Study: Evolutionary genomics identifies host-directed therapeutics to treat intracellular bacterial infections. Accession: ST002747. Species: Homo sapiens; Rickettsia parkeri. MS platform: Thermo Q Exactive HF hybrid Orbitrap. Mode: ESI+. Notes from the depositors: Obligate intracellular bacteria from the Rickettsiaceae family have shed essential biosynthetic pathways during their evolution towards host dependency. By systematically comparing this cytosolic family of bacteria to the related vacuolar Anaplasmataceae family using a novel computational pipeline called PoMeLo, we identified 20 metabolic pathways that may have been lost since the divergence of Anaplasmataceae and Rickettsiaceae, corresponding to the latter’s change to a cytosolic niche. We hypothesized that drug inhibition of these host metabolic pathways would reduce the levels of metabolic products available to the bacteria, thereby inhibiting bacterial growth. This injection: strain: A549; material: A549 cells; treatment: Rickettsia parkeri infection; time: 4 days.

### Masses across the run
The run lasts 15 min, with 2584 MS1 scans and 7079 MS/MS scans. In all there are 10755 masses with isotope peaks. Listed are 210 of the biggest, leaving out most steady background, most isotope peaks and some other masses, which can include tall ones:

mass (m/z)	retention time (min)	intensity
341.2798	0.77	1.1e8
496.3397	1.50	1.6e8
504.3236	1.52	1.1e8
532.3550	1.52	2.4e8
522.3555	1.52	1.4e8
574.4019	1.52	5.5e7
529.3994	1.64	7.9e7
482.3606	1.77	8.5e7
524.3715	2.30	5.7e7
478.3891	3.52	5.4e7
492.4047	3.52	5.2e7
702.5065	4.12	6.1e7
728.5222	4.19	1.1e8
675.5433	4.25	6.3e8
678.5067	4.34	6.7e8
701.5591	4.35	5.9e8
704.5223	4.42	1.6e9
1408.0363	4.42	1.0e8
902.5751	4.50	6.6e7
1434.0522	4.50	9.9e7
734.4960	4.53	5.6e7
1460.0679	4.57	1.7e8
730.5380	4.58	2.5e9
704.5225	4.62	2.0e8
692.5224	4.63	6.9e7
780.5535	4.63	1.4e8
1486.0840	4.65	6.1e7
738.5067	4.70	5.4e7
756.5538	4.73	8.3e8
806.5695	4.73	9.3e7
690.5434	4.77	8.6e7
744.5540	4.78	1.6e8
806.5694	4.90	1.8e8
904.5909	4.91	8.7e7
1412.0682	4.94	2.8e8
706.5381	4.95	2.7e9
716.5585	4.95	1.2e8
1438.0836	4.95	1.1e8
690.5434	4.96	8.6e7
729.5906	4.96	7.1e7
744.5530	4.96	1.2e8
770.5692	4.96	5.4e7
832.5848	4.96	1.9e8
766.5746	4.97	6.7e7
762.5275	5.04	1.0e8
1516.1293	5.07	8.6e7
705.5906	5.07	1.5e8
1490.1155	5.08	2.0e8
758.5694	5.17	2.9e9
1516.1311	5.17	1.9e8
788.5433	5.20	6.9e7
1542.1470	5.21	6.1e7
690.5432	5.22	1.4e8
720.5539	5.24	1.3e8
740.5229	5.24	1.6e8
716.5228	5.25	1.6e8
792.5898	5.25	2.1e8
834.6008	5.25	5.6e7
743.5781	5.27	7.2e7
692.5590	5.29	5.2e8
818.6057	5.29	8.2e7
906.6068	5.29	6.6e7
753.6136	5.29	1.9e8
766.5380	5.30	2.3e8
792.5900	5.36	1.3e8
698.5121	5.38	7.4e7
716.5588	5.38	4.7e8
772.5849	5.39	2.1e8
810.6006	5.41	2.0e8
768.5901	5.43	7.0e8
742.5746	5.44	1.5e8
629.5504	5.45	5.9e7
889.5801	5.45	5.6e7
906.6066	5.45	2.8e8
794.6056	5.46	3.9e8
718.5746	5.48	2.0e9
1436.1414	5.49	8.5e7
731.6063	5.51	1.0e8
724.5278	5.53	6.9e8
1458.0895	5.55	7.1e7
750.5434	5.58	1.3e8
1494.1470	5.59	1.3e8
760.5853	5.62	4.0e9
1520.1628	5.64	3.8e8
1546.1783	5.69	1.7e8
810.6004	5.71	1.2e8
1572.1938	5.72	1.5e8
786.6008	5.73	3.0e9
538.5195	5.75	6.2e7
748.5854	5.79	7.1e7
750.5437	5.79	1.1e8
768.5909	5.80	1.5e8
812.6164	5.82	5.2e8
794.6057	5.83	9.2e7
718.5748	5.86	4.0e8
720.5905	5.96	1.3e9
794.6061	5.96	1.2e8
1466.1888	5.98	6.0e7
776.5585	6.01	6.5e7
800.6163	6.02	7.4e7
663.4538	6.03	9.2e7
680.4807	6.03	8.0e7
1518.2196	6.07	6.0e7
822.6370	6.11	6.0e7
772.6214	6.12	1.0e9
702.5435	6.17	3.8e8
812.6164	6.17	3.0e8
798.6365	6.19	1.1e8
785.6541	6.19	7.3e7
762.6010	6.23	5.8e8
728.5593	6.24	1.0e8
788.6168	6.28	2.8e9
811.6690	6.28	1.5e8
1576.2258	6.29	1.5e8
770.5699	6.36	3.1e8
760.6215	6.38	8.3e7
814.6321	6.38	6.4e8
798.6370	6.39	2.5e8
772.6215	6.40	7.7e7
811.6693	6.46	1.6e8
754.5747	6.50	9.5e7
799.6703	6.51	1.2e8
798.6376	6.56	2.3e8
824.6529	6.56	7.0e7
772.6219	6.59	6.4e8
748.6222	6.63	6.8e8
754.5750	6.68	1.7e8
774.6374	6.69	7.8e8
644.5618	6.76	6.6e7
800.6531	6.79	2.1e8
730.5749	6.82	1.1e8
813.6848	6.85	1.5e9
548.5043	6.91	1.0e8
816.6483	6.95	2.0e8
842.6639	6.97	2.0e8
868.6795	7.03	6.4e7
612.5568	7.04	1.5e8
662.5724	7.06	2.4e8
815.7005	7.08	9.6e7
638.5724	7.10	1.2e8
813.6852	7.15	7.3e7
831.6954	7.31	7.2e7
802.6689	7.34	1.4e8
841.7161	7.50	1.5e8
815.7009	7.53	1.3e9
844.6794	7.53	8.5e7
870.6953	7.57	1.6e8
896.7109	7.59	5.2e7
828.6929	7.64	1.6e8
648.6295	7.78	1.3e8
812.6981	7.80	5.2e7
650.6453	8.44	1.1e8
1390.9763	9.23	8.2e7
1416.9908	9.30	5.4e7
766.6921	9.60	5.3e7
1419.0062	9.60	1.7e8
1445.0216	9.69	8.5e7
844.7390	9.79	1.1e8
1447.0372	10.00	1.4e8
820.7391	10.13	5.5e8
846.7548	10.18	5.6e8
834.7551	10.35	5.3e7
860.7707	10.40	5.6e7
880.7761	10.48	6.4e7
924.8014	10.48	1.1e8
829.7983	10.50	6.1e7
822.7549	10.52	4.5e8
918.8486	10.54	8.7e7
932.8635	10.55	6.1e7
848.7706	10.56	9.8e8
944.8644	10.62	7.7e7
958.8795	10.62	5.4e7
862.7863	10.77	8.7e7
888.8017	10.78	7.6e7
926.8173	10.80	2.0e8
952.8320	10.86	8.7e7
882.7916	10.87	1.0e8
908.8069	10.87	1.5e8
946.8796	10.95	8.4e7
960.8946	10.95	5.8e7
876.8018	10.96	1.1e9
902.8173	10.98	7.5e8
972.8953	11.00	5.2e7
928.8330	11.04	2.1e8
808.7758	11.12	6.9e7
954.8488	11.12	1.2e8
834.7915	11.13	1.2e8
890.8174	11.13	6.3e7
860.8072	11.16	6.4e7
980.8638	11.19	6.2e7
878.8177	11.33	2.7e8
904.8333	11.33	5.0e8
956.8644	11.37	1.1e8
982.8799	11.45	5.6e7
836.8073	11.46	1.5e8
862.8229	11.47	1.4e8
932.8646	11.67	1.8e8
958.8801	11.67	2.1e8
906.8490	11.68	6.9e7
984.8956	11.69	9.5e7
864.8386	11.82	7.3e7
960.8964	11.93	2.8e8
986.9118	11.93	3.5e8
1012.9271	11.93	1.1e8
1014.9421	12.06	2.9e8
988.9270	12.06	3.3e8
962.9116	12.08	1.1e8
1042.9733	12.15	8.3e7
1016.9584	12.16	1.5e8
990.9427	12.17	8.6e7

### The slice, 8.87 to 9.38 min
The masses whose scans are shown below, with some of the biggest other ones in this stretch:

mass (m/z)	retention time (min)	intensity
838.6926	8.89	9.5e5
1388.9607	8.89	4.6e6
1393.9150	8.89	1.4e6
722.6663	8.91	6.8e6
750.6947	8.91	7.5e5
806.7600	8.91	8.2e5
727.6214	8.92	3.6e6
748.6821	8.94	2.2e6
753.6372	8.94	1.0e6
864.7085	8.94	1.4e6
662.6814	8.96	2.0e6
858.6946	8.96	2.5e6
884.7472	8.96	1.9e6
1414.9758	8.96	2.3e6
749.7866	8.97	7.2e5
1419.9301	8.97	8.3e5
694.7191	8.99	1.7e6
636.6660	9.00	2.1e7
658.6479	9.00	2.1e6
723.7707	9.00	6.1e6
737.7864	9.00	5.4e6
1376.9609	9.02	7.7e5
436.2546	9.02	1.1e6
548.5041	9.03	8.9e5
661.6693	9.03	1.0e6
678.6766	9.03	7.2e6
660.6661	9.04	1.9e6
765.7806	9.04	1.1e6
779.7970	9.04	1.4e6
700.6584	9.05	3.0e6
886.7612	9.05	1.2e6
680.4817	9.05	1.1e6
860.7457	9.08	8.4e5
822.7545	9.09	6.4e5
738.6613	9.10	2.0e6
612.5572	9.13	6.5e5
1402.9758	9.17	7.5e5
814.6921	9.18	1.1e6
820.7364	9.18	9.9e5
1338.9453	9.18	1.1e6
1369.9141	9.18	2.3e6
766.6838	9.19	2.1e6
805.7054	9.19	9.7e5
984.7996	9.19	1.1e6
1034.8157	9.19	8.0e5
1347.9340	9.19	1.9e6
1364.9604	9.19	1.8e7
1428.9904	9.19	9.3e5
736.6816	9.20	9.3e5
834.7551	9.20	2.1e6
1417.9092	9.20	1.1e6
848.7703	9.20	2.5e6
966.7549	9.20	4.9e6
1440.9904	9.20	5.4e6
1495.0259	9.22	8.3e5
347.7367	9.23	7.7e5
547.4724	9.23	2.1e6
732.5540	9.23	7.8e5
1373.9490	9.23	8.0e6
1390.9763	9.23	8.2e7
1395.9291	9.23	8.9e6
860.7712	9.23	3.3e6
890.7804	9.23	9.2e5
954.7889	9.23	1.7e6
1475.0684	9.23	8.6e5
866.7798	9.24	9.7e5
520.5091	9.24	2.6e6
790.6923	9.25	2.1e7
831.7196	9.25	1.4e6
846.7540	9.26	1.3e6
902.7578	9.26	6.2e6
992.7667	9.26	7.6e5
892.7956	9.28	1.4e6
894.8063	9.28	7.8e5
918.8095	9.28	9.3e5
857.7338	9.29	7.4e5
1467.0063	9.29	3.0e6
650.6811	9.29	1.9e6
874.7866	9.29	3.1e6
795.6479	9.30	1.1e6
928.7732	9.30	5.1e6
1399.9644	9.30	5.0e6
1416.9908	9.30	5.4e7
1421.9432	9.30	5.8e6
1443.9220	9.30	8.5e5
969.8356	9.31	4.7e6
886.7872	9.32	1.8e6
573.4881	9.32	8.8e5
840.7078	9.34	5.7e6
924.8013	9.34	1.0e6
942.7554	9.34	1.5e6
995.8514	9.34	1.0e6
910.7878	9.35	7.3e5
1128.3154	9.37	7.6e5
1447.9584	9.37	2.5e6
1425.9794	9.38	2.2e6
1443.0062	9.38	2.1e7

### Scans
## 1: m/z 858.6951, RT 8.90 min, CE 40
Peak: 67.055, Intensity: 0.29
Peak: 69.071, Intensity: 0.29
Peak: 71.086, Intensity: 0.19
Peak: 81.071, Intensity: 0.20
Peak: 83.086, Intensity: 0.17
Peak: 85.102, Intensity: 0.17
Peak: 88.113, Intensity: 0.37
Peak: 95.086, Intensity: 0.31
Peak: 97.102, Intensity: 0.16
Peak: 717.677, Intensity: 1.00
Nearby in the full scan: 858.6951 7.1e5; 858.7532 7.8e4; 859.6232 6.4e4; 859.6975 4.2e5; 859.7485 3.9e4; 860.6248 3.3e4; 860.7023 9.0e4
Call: The ion is C49H97NO8P+. (p = 0.99). Class: Glycerophospholipids.
Fragment ions:
  67.055: C5H7+
  69.071: C5H9+
  71.086: C5H11+
  81.071: C6H9+
  83.086: C6H11+
  85.102: C6H13+
  88.113: C5H14N+
  95.086: C7H11+
  97.102: C7H13+

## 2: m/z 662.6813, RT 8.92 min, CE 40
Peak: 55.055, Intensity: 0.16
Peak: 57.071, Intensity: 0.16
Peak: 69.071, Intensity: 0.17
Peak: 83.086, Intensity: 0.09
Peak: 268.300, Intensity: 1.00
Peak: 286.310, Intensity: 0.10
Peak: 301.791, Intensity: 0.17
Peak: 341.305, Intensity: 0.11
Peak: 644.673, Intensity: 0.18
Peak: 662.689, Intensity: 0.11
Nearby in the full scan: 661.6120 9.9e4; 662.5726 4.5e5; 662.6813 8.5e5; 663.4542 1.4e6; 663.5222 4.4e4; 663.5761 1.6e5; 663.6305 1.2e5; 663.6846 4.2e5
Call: The ion is C44H88NO2+.

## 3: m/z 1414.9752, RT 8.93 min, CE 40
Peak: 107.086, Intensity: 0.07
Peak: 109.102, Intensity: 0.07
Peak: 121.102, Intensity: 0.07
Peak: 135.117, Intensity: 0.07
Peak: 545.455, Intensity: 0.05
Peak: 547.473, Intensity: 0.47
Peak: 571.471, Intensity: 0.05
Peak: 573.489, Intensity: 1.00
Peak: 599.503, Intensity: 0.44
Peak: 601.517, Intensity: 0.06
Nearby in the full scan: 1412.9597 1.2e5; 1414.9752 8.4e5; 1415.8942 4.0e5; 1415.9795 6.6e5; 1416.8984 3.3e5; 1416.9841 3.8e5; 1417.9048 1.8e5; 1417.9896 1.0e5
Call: Ion formula probably C77H142NO17P2+. Some main peaks are unassigned, so the spectrum may be mixed.

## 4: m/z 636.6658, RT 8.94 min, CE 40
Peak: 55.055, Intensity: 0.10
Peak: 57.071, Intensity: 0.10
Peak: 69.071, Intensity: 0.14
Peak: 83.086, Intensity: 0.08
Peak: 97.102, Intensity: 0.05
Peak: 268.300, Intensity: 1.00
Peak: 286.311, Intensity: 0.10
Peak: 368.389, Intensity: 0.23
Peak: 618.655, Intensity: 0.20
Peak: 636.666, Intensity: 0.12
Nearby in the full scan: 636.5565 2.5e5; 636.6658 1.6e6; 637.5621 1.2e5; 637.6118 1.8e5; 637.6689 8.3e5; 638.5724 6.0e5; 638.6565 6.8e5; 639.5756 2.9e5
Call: The ion is C42H86NO2+.

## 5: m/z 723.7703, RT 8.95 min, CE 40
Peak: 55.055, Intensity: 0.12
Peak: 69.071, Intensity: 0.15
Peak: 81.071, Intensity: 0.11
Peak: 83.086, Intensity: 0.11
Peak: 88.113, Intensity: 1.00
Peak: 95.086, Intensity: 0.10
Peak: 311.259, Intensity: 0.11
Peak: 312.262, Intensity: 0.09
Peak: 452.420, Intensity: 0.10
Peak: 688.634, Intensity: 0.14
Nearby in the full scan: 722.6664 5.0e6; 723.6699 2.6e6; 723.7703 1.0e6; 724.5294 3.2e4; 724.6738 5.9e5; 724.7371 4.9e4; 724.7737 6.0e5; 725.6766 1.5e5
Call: Tentative formulas, best first: C47H99N2O2+, score 0.53. Assuming C47H99N2O2+: peaks explained: 95.086 C7H11+, 88.113 C5H14N+, 83.086 C6H11+, 81.071 C6H9+, 69.071 C5H9+, 55.055 C4H7+. The spectrum may be mixed.

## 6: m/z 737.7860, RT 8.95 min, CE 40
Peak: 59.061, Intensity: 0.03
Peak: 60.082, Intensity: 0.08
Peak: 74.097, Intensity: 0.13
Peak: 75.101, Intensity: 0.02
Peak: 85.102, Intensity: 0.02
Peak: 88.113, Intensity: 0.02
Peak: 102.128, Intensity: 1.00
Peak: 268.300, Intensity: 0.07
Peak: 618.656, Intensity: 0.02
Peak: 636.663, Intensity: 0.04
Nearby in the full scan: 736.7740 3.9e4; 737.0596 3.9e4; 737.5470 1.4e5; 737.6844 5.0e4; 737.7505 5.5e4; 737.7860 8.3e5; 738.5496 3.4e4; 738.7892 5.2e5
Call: Tentative formulas, best first: C48H101N2O2+, score 0.82. Assuming C48H101N2O2+: fragment formulas: 102.128 C6H16N+, 74.097 C4H12N+, 60.082 C3H10N+.

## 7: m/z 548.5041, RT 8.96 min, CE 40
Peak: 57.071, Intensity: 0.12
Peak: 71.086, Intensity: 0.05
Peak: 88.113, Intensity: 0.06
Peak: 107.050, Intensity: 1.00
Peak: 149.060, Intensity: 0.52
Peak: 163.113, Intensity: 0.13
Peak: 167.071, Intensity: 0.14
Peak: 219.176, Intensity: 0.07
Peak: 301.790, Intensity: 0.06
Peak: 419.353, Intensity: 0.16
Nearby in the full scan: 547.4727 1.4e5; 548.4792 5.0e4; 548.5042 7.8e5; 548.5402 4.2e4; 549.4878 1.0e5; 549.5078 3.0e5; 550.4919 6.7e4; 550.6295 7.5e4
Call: [M+NH4]+ of C35H62O3; probably Irganox 1076, CCCCCCCCCCCCCCCCCCOC(=O)CCc1cc(C(C)(C)C)c(O)c(C(C)(C)C)c1 or a near isomer. (p = 0.81). Class: Fatty Acyls.
Fragment ions:
  57.071: C4H9+
  71.086: C5H11+
  107.050: C7H7O+
  149.060: C9H9O2+
  163.113: C11H15O+
  167.071: C9H11O3+
  219.176: C15H23O+
  419.353: C27H47O3+ (C8H19N lost)

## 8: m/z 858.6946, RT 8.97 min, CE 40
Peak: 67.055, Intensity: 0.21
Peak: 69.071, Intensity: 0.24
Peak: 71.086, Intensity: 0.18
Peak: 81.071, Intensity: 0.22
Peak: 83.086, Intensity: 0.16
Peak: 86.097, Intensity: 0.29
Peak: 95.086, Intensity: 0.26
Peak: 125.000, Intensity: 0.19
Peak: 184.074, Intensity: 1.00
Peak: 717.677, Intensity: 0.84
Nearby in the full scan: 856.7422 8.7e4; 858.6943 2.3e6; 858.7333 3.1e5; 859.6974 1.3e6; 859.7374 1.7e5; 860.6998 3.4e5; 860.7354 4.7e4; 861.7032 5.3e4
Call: The ion is C49H97NO8P+. (p = 0.99). Class: Glycerophospholipids.
Fragment ions:
  67.055: C5H7+
  69.071: C5H9+
  71.086: C5H11+
  81.071: C6H9+
  83.086: C6H11+
  86.097: C5H12N+
  95.086: C7H11+
  125.000: C2H6O4P+
  184.074: C5H15NO4P+

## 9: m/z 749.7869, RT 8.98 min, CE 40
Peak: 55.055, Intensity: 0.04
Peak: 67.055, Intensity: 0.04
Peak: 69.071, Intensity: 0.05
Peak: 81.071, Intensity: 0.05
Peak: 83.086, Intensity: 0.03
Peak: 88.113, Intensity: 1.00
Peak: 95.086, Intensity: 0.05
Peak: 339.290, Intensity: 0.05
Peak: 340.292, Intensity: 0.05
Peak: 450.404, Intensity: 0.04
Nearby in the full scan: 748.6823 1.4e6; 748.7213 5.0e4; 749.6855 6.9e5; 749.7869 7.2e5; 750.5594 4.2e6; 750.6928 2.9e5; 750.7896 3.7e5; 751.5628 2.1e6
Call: Tentative formulas, best first: C49H101N2O2+, score 0.55. Assuming C49H101N2O2+: peaks explained: 95.086 C7H11+, 88.113 C5H14N+, 81.071 C6H9+, 69.071 C5H9+, 67.055 C5H7+.

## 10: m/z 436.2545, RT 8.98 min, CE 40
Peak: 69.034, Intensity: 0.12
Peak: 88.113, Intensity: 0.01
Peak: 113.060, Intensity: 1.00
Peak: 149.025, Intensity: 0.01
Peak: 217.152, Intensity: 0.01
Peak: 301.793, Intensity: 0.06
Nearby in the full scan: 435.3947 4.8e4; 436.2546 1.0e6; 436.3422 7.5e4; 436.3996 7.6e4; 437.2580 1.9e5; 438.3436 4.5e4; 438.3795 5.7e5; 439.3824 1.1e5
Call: Ion C20H38NO9+, likely [M+NH4]+ of C20H34O9; structure open. (p = 0.98).
Ranked candidates for C20H34O9 [M+NH4]+:
  C=C(C)C(=O)OCCOCCOCCOCCOCCOCCOC(=O)C(=C)C: 56%
  none of these: 44%
Fragment ions:
  69.034: C4H5O+
  113.060: C6H9O2+

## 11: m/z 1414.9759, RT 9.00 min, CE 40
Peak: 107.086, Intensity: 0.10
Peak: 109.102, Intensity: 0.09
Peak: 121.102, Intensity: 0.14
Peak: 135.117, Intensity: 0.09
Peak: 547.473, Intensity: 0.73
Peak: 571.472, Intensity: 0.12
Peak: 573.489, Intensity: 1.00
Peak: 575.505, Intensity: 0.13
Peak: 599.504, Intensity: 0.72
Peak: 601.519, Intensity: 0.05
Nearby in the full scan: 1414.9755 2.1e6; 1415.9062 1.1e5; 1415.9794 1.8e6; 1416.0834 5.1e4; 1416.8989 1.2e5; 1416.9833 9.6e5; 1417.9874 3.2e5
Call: Ion formula probably C77H142NO17P2+. Some main peaks are unassigned, so the spectrum may be mixed.

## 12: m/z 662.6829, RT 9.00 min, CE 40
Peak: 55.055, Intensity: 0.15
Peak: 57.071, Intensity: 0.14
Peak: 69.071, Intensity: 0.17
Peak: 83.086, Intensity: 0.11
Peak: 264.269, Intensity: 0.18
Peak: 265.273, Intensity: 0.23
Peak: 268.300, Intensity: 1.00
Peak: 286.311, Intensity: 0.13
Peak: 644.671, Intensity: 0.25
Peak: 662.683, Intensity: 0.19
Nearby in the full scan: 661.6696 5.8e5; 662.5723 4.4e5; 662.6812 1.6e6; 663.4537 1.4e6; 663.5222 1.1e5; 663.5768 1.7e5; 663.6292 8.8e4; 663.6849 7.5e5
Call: The ion is C44H88NO2+.

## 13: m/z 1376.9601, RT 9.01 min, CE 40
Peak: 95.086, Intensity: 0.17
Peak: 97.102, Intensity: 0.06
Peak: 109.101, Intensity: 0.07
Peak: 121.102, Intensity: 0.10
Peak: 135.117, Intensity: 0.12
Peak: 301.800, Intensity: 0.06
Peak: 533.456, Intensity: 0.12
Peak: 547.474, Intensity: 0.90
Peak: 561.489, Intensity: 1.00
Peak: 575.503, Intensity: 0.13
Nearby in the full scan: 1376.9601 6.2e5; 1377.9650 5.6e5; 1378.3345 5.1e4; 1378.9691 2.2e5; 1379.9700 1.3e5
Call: By mass alone: 135.117 C10H15+, 121.102 C9H13+, 109.101 C8H13+, 97.102 C7H13+, 95.086 C7H11+.

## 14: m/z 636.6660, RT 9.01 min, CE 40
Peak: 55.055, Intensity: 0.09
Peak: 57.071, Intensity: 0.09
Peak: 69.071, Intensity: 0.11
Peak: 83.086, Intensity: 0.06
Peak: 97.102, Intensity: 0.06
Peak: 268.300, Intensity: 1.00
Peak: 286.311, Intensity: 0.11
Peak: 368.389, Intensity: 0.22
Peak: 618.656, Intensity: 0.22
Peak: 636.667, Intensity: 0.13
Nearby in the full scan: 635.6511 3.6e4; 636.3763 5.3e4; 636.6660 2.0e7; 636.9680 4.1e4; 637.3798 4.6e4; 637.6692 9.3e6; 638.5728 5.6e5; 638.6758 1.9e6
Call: The ion is C42H86NO2+.

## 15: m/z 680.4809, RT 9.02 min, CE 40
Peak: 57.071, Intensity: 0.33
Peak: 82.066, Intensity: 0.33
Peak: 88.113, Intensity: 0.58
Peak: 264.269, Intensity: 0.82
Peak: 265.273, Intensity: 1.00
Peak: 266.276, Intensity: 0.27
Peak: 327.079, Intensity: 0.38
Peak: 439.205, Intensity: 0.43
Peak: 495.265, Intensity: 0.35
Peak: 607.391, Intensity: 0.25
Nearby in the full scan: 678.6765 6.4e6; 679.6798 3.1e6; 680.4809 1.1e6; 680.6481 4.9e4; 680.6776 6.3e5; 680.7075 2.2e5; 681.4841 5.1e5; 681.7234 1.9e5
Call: Ion formula probably C42H67NO4P+.

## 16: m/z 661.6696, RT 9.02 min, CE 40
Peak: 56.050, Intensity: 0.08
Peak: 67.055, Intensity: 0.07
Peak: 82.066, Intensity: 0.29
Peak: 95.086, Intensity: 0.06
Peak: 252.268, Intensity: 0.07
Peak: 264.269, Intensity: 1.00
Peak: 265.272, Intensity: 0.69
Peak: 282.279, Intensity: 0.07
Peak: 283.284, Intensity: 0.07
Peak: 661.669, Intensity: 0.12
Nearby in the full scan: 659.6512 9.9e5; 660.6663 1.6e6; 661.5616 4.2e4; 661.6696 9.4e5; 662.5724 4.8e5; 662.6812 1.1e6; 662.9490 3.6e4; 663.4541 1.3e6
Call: Ion formula probably C44H86NO2+. The selected precursor is its M+1 isotope peak.

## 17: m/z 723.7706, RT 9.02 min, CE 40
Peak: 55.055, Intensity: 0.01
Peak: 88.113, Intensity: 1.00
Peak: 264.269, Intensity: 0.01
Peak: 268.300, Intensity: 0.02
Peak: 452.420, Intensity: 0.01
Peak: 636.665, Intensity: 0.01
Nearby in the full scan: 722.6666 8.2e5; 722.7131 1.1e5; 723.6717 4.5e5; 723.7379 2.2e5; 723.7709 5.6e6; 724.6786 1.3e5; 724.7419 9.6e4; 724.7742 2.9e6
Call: By mass alone: 88.113 C5H14N+. Tentative formulas, best first: C47H99N2O2+, score 0.72.

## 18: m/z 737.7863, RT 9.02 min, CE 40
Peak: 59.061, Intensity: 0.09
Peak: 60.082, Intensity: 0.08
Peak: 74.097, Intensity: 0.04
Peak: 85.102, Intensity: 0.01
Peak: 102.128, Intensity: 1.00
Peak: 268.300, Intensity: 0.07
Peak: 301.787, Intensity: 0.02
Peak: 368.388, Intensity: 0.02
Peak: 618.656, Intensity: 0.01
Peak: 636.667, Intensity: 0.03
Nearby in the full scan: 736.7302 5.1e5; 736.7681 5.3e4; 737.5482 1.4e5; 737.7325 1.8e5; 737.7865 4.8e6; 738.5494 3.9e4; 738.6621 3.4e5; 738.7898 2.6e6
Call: Tentative formulas, best first: C48H101N2O2+, score 0.70. Assuming C48H101N2O2+: fragment formulas: 102.128 C6H16N+, 74.097 C4H12N+, 60.082 C3H10N+, 59.061 C2H7N2+.

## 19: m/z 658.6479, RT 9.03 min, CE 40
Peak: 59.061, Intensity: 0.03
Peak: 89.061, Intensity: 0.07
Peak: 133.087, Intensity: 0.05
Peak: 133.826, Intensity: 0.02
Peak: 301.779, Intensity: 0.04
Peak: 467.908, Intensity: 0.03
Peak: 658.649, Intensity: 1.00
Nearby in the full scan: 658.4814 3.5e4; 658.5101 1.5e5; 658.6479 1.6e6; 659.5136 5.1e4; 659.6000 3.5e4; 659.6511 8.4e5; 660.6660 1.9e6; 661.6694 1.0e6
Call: The ion is C42H85NNaO2+. Another ion of the same compound would help confirm this.

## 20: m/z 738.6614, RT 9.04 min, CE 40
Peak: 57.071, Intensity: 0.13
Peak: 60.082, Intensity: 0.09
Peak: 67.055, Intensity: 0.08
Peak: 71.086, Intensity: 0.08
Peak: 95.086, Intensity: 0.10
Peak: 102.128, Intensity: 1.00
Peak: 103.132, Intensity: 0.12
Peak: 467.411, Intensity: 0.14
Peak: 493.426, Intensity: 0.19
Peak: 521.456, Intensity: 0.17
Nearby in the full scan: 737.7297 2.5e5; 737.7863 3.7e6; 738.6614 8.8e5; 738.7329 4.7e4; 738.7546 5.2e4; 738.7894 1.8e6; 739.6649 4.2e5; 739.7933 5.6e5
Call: The ion is C45H88NO6+. (p = 0.95). Class: Glycerolipids.
Fragment ions:
  57.071: C4H9+
  67.055: C5H7+
  71.086: C5H11+
  95.086: C7H11+
  467.411: C29H55O4+

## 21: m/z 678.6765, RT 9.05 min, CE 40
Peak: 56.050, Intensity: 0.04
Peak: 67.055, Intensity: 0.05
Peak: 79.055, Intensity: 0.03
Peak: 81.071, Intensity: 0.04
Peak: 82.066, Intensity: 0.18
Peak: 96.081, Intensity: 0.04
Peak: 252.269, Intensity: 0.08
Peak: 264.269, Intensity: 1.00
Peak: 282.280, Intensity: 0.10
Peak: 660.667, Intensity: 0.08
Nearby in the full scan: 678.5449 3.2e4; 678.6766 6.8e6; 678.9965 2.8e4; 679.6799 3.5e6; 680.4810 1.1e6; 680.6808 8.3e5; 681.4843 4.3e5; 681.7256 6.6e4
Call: The fragments point to ceramide: Cer 18:1;O2/26:0, C44H87NO3, [M+H]+.
Fragment ions:
  56.050: C3H6N+
  67.055: C5H7+
  82.066: C5H8N+
  96.081: C6H10N+
  252.269: C17H34N+

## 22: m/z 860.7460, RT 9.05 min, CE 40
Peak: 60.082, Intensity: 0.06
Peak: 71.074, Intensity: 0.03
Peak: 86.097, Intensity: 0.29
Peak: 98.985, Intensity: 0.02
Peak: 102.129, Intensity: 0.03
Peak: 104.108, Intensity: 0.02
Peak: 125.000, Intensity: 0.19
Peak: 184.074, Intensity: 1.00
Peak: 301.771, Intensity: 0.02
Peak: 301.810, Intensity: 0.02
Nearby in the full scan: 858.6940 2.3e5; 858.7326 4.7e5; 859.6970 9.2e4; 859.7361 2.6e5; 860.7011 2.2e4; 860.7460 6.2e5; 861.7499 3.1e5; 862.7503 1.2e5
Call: Lipid: PC O-42:0 (C50H102NO7P, [M+H]+). Sum composition; the individual chains are not resolved.
Fragment ions:
  60.082: C3H10N+
  86.097: C5H12N+
  125.000: C2H6O4P+
  184.074: C5H15NO4P+

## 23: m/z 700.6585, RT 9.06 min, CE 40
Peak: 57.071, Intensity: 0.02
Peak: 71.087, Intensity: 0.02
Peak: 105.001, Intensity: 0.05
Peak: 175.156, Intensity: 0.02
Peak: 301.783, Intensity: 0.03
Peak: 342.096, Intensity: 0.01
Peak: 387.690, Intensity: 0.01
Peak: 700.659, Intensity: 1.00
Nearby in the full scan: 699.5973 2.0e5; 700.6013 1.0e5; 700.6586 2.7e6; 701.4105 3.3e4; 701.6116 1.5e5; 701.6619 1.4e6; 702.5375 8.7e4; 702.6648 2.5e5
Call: Comes out with scan 21, and together they fit one molecule, C44H87NO3, as [M+H]+ there and [M+Na]+ here. The ion is then C44H87NNaO3+.

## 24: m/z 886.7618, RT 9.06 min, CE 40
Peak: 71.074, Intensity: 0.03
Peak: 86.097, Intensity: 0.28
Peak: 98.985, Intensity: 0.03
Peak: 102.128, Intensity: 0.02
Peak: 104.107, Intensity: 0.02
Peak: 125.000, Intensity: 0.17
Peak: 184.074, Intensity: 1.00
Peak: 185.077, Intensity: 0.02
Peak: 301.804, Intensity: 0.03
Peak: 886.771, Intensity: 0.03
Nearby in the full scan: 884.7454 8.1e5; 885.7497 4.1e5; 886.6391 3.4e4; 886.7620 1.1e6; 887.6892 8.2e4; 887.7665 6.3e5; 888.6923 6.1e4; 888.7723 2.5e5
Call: Level 3: PC O-44:1 | C52H104NO7P | [M+H]+. Sum composition; the individual chains are not resolved.
Fragment ions:
  86.097: C5H12N+
  125.000: C2H6O4P+
  184.074: C5H15NO4P+
  886.771: C52H105NO7P+ (precursor)

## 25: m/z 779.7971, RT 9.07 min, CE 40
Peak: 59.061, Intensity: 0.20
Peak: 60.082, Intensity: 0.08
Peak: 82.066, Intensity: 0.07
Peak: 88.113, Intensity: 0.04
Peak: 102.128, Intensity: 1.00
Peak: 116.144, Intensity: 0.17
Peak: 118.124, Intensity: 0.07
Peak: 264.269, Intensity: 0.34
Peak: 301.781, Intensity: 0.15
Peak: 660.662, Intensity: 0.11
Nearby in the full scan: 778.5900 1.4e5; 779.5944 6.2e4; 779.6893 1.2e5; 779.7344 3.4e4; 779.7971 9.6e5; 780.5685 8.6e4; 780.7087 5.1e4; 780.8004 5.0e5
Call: By mass alone: 118.124 C6H16NO+, 116.144 C7H18N+, 102.128 C6H16N+, 82.066 C5H8N+, 59.061 C2H7N2+.

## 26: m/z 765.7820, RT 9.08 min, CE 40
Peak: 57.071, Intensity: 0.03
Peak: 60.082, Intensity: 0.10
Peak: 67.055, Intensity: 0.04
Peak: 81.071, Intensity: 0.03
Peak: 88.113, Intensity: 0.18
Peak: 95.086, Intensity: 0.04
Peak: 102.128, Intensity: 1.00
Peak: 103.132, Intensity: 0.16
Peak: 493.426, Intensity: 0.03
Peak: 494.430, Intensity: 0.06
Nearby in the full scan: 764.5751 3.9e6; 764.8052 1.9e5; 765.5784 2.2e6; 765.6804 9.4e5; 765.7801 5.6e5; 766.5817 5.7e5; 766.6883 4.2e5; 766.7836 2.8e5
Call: By mass alone: 102.128 C6H16N+, 88.113 C5H14N+. The spectrum may be mixed.

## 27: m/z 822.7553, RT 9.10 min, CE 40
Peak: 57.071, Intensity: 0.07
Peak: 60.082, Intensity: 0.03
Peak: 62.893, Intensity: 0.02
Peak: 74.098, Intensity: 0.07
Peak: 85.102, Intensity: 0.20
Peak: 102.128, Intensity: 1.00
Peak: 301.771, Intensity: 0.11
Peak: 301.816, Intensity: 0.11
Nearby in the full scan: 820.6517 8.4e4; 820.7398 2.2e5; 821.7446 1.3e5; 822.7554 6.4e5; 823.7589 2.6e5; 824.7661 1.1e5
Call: Ion formula probably C51H100NO6+. (p = 0.84).
Fragment ions:
  57.071: C4H9+
  85.102: C6H13+

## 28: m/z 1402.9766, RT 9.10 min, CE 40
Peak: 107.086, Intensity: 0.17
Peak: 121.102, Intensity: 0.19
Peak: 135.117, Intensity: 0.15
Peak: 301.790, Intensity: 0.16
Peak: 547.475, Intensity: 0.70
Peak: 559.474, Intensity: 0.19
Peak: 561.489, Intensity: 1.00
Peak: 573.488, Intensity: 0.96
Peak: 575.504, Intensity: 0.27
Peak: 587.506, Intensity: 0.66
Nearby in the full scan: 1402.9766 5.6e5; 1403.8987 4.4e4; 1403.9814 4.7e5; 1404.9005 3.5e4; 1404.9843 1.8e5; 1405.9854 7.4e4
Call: By mass alone: 121.102 C9H13+, 107.086 C8H11+.

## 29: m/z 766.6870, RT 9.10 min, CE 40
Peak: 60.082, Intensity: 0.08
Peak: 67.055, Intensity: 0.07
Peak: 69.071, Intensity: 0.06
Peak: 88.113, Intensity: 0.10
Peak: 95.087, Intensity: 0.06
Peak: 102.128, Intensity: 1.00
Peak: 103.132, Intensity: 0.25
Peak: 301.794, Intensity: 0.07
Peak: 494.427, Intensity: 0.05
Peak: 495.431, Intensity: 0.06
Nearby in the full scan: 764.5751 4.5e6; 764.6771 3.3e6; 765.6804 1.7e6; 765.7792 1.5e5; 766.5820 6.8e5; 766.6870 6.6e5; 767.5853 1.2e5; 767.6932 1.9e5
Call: By mass alone: 102.128 C6H16N+, 95.087 C7H11+, 88.113 C5H14N+. The spectrum may be mixed.

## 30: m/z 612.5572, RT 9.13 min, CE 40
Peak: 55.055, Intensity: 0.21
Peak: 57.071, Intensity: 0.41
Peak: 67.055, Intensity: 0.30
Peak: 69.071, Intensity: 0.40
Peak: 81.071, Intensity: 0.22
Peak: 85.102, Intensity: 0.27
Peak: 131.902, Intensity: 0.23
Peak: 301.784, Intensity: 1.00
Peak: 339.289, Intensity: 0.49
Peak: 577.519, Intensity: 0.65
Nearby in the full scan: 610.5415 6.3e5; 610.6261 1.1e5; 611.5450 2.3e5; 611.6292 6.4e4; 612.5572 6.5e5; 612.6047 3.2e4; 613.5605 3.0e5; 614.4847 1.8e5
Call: The ion is C37H74NO5+. (p = 1.00). Class: Glycerolipids.
Fragment ions:
  55.055: C4H7+
  57.071: C4H9+
  67.055: C5H7+
  69.071: C5H9+
  81.071: C6H9+
  85.102: C6H13+

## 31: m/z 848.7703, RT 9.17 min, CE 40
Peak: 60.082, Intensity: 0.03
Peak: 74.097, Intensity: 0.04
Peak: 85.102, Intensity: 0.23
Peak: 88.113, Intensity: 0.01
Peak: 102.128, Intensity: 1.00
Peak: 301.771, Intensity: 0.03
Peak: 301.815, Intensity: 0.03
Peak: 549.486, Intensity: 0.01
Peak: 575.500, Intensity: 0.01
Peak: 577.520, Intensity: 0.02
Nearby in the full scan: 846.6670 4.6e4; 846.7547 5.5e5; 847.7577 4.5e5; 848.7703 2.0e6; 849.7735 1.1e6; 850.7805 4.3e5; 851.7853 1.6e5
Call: The ion is C53H102NO6+. (p = 0.95). Class: Glycerolipids.
Fragment ions:
  85.102: C6H13+

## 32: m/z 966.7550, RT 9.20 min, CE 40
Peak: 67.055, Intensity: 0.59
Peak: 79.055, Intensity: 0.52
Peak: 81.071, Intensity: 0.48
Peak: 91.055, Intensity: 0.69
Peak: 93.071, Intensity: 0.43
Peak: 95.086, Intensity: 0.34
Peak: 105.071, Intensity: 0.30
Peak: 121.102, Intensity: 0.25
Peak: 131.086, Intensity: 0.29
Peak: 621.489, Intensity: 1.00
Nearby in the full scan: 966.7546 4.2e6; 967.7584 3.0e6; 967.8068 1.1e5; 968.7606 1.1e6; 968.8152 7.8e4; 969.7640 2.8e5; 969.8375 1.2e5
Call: [M+NH4]+ of TG 60:13, C63H96O6 (rule-based lipid annotation). Sum composition; the individual chains are not resolved.
Fragment ions:
  67.055: C5H7+
  79.055: C6H7+
  81.071: C6H9+
  91.055: C7H7+
  93.071: C7H9+
  95.086: C7H11+
  105.071: C8H9+
  121.102: C9H13+
  131.086: C10H11+

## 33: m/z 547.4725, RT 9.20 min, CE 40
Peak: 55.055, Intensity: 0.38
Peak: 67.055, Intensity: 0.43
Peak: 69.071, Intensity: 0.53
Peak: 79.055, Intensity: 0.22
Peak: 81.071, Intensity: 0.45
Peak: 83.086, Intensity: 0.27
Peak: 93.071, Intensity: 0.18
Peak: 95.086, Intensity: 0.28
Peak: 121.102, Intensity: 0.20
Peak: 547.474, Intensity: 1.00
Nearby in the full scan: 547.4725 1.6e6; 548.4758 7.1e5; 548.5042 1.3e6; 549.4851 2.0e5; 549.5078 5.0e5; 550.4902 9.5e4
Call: The ion is C35H63O4+. (p = 0.99). Class: Glycerolipids.
Fragment ions:
  55.055: C4H7+
  67.055: C5H7+
  69.071: C5H9+
  79.055: C6H7+
  81.071: C6H9+
  83.086: C6H11+
  93.071: C7H9+
  95.086: C7H11+
  121.102: C9H13+
  547.474: C35H63O4+ (precursor)

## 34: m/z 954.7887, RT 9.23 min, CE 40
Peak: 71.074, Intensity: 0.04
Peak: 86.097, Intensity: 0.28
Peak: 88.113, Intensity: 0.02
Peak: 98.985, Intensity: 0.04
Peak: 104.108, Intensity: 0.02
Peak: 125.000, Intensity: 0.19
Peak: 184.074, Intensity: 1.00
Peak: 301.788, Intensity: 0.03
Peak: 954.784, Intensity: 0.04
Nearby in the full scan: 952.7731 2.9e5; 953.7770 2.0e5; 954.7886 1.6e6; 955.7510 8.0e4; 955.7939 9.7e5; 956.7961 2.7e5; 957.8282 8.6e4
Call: Lipid PC 48:2 (C56H108NO8P, [M+H]+); chains and positions are not fixed. (p = 1.00).
Fragment ions:
  86.097: C5H12N+
  98.985: H4O4P+
  125.000: C2H6O4P+
  184.074: C5H15NO4P+
  954.784: C56H109NO8P+ (precursor)

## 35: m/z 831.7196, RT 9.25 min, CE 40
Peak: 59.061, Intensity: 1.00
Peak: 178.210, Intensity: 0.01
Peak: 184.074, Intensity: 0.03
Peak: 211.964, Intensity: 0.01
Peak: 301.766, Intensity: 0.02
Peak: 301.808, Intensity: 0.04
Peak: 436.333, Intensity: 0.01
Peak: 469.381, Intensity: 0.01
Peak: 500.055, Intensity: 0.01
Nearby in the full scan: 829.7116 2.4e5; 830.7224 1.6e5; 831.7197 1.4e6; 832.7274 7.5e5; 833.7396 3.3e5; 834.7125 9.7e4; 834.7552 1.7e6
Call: Ion formula probably C51H95N2O6+. Another ion of the same compound would help confirm this. (p = 0.81).
Fragment ions:
  59.061: C2H7N2+

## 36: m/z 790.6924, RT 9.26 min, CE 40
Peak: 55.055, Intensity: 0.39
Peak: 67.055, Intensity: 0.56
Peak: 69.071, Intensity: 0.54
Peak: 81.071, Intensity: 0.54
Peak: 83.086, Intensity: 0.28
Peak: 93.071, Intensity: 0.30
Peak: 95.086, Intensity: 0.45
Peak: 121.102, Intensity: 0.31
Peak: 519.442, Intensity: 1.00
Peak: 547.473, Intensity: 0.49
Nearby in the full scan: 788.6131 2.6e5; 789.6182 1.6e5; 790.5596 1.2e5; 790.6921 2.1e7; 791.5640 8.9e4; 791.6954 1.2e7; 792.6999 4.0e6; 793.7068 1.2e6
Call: triacylglycerol; TG 46:3; C49H88O6; [M+NH4]+. Sum composition; the individual chains are not resolved.
Fragment ions:
  55.055: C4H7+
  67.055: C5H7+
  69.071: C5H9+
  81.071: C6H9+
  83.086: C6H11+
  93.071: C7H9+
  95.086: C7H11+
  121.102: C9H13+

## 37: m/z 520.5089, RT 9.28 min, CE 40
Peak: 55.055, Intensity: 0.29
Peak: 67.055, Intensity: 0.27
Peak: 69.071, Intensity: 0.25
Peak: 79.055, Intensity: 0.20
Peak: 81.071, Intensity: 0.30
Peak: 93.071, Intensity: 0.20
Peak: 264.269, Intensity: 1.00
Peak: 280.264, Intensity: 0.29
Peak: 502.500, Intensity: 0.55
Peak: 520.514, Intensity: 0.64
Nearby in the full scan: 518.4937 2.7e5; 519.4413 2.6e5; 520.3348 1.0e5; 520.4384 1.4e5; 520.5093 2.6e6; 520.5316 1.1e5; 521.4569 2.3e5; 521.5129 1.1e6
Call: The ion is C34H66NO2+. (p = 0.99).
Fragment ions:
  55.055: C4H7+
  67.055: C5H7+
  69.071: C5H9+
  79.055: C6H7+
  81.071: C6H9+
  93.071: C7H9+
  264.269: C18H34N+
  520.514: C34H66NO2+ (precursor)

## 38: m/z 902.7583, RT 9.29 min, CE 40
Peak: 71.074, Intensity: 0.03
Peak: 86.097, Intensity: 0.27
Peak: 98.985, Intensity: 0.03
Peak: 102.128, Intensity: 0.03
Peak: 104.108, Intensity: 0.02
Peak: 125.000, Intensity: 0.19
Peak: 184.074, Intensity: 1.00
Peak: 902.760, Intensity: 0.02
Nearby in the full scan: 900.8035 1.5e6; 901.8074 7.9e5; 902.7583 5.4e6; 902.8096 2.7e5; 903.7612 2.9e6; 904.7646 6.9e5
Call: PC 44:0, C52H104NO8P, [M+H]+; phosphatidylcholine by its class-specific fragments. Sum composition; the individual chains are not resolved.
Fragment ions:
  86.097: C5H12N+
  125.000: C2H6O4P+
  184.074: C5H15NO4P+
  902.760: C52H105NO8P+ (precursor)

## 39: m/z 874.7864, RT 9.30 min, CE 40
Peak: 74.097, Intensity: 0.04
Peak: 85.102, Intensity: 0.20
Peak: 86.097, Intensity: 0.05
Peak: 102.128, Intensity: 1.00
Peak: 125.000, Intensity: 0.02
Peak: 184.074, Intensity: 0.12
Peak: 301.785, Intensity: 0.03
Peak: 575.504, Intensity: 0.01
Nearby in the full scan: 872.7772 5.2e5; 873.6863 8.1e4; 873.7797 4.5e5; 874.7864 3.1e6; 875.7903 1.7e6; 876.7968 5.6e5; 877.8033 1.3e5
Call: The ion is C55H104NO6+. (p = 0.91). Class: Glycerolipids.
Fragment ions:
  85.102: C6H13+

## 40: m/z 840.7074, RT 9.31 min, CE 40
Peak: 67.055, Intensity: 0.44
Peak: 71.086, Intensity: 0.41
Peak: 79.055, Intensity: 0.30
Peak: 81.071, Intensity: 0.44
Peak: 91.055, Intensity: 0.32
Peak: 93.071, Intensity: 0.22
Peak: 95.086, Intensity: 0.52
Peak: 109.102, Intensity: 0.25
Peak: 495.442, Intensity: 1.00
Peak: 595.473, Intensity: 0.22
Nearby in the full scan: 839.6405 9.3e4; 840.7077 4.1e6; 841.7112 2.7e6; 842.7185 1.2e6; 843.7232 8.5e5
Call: Level 3: TG 50:6 | C53H90O6 | [M+NH4]+.
Fragment ions:
  67.055: C5H7+
  71.086: C5H11+
  79.055: C6H7+
  81.071: C6H9+
  91.055: C7H7+
  93.071: C7H9+
  95.086: C7H11+
  109.102: C8H13+

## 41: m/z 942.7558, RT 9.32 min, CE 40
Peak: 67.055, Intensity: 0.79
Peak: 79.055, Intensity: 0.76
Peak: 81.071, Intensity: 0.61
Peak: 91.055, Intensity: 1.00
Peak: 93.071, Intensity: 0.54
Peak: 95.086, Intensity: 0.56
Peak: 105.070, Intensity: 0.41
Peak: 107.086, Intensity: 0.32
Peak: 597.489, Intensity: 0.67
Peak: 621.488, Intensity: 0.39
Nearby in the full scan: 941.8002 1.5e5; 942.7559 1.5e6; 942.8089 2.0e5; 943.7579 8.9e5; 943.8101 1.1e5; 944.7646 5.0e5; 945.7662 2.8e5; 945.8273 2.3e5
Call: The ion is C61H100NO6+. (p = 1.00). Class: Glycerolipids.
Fragment ions:
  67.055: C5H7+
  79.055: C6H7+
  81.071: C6H9+
  91.055: C7H7+
  93.071: C7H9+
  95.086: C7H11+
  105.070: C8H9+
  107.086: C8H11+

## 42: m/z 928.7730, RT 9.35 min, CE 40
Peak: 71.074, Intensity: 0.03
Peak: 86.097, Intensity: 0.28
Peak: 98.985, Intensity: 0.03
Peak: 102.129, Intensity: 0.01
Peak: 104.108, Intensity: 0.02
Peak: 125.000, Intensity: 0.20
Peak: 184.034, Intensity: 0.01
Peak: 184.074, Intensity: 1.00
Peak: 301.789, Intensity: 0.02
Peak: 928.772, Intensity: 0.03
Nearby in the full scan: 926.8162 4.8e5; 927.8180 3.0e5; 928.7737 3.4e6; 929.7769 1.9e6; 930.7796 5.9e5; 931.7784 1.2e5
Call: PC 46:1, C54H106NO8P, [M+H]+; phosphatidylcholine by its class-specific fragments. Only the total of carbons and double bonds is known.
Fragment ions:
  86.097: C5H12N+
  125.000: C2H6O4P+
  184.074: C5H15NO4P+
  928.772: C54H107NO8P+ (precursor)

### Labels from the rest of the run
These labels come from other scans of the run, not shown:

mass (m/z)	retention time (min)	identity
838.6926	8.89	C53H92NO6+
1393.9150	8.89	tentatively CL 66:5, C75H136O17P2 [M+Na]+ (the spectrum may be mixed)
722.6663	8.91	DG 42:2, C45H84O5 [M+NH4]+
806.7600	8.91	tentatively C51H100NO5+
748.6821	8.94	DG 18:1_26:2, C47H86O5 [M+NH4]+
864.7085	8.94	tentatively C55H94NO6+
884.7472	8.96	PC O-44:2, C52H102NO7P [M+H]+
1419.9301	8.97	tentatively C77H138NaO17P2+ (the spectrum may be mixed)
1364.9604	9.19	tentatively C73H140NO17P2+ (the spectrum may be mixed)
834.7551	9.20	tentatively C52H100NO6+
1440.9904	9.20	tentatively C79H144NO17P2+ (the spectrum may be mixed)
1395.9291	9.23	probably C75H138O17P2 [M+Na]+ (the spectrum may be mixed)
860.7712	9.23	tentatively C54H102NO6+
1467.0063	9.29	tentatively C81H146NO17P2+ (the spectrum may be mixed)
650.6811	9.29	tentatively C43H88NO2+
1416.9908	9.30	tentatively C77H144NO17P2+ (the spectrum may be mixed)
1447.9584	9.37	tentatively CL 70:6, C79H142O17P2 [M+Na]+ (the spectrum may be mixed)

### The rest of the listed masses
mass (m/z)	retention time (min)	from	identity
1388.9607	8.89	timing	probably [M+NH4]+ of the molecule that gives 1393.9150 (tentatively CL 66:5)
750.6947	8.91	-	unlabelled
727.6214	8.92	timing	probably [M+Na]+ of the molecule that gives 722.6663 (DG 42:2)
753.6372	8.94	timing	probably [M+Na]+ of the molecule that gives 748.6821 (DG 18:1_26:2)
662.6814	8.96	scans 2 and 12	probably C44H88NO2+
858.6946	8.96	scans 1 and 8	C49H97NO8P+
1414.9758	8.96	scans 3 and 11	tentatively C77H142NO17P2+ (the spectrum may be mixed)
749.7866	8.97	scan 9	unlabelled
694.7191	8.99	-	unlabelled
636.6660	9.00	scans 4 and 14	probably C42H86NO2+
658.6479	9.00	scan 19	probably C42H85NNaO2+
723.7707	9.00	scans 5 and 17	unlabelled
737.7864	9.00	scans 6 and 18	unlabelled
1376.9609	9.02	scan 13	unlabelled
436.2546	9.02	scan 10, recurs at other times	probably C20H34O9 [M+NH4]+ (perhaps background, or a peak's tail)
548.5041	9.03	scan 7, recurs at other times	likely Irganox 1076 or an isomer, C35H62O3 [M+NH4]+, usually a lab contaminant (perhaps background, or a peak's tail)
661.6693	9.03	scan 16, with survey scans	probably an isotope peak of 660.6661
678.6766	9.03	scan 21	Cer 18:1;O2/26:0, C44H87NO3 [M+H]+
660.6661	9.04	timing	probably [M+H-H2O]+ of the molecule that gives 678.6766 (Cer 18:1;O2/26:0)
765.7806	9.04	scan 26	unlabelled
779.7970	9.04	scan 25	unlabelled
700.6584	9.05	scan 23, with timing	probably [M+Na]+ of the molecule that gives 678.6766 (Cer 18:1;O2/26:0)
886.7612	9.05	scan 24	PC O-44:1, C52H104NO7P [M+H]+
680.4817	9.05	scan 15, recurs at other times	tentatively C42H67NO4P+ (perhaps background, or a peak's tail)
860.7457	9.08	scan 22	PC O-42:0, C50H102NO7P [M+H]+
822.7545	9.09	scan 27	tentatively C51H100NO6+
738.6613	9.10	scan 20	C45H88NO6+
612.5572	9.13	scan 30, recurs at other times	C37H74NO5+ (perhaps background, or a peak's tail)
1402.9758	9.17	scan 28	unlabelled
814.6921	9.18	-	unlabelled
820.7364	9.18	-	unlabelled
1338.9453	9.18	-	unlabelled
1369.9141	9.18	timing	probably [M+Na]+ of the molecule that gives 1364.9604 (tentatively C73H136O17P2)
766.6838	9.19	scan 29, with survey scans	probably an isotope peak of 764.6766
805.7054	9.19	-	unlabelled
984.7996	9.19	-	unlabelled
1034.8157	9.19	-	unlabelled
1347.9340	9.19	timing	probably [M+H]+ of the molecule that gives 1364.9604 (tentatively C73H136O17P2)
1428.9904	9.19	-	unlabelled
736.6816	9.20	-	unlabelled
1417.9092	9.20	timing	probably [M+2Na-H]+ of the molecule that gives 1395.9291 (C75H138O17P2)
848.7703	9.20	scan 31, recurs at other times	C53H102NO6+ (perhaps background, or a peak's tail)
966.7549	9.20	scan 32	TG 60:13, C63H96O6 [M+NH4]+
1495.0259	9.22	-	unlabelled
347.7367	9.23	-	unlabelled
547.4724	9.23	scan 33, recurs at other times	C35H63O4+ (perhaps background, or a peak's tail)
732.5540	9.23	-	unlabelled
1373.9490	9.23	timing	probably [M+H]+ of the molecule that gives 1395.9291 (C75H138O17P2)
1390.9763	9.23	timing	probably [M+NH4]+ of the molecule that gives 1395.9291 (C75H138O17P2)
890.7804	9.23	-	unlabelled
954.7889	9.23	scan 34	PC 48:2, C56H108NO8P [M+H]+
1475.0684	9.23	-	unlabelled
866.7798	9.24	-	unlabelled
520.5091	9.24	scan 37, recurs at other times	C34H66NO2+ (perhaps background, or a peak's tail)
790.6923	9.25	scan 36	TG 46:3, C49H88O6 [M+NH4]+
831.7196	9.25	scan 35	tentatively C51H95N2O6+
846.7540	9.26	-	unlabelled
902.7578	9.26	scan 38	PC 44:0, C52H104NO8P [M+H]+
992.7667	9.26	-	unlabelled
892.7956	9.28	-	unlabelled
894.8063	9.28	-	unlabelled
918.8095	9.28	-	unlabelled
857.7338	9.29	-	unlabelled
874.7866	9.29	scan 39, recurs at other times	C55H104NO6+ (perhaps background, or a peak's tail)
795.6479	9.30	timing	probably [M+Na]+ of the molecule that gives 790.6923 (TG 46:3)
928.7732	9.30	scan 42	PC 46:1, C54H106NO8P [M+H]+
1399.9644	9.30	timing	probably [M+H]+ of the molecule that gives 1416.9908 (tentatively C77H140O17P2)
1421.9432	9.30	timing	probably [M+Na]+ of the molecule that gives 1416.9908 (tentatively C77H140O17P2)
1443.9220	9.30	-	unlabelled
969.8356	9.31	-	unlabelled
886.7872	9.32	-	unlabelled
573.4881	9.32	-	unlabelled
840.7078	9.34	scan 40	TG 50:6, C53H90O6 [M+NH4]+
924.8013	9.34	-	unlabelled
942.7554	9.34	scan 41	C61H100NO6+
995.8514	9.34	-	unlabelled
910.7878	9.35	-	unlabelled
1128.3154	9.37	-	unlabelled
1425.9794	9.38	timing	probably [M+H]+ of the molecule that gives 1447.9584 (tentatively CL 70:6)
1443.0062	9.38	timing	probably [M+NH4]+ of the molecule that gives 1447.9584 (tentatively CL 70:6)

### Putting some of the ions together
- At 8.89 min, 2 masses probably come from one molecule, tentatively CL 66:5 (C75H136O17P2): 1393.9150 [M+Na]+ and 1388.9607 [M+NH4]+.
- At 8.91 min, 2 masses probably come from one molecule, DG 42:2 (C45H84O5): 722.6663 [M+NH4]+ and 727.6214 [M+Na]+.
- At 8.94 min, 2 masses probably come from one molecule, DG 18:1_26:2 (C47H86O5): 748.6821 [M+NH4]+ and 753.6372 [M+Na]+.
- At 9.03 min, 3 masses probably come from one molecule, Cer 18:1;O2/26:0 (C44H87NO3): 678.6766 [M+H]+, 700.6584 [M+Na]+ and 660.6661 [M+H-H2O]+.
- At 9.19 min, 3 masses probably come from one molecule, C73H136O17P2: 1364.9604 [M+NH4]+, 1347.9340 [M+H]+ and 1369.9141 [M+Na]+.
- At 9.23 min, 4 masses probably come from one molecule, C75H138O17P2: 1395.9291 [M+Na]+, 1373.9490 [M+H]+, 1390.9763 [M+NH4]+ and 1417.9092 [M+2Na-H]+.
- At 9.25 min, 2 masses probably come from one molecule, TG 46:3 (C49H88O6): 790.6923 [M+NH4]+ and 795.6479 [M+Na]+.
- At 9.30 min, 3 masses probably come from one molecule, C77H140O17P2: 1416.9908 [M+NH4]+, 1399.9644 [M+H]+ and 1421.9432 [M+Na]+.
- At 9.37 min, 3 masses probably come from one molecule, tentatively CL 70:6 (C79H142O17P2): 1447.9584 [M+Na]+, 1425.9794 [M+H]+ and 1443.0062 [M+NH4]+.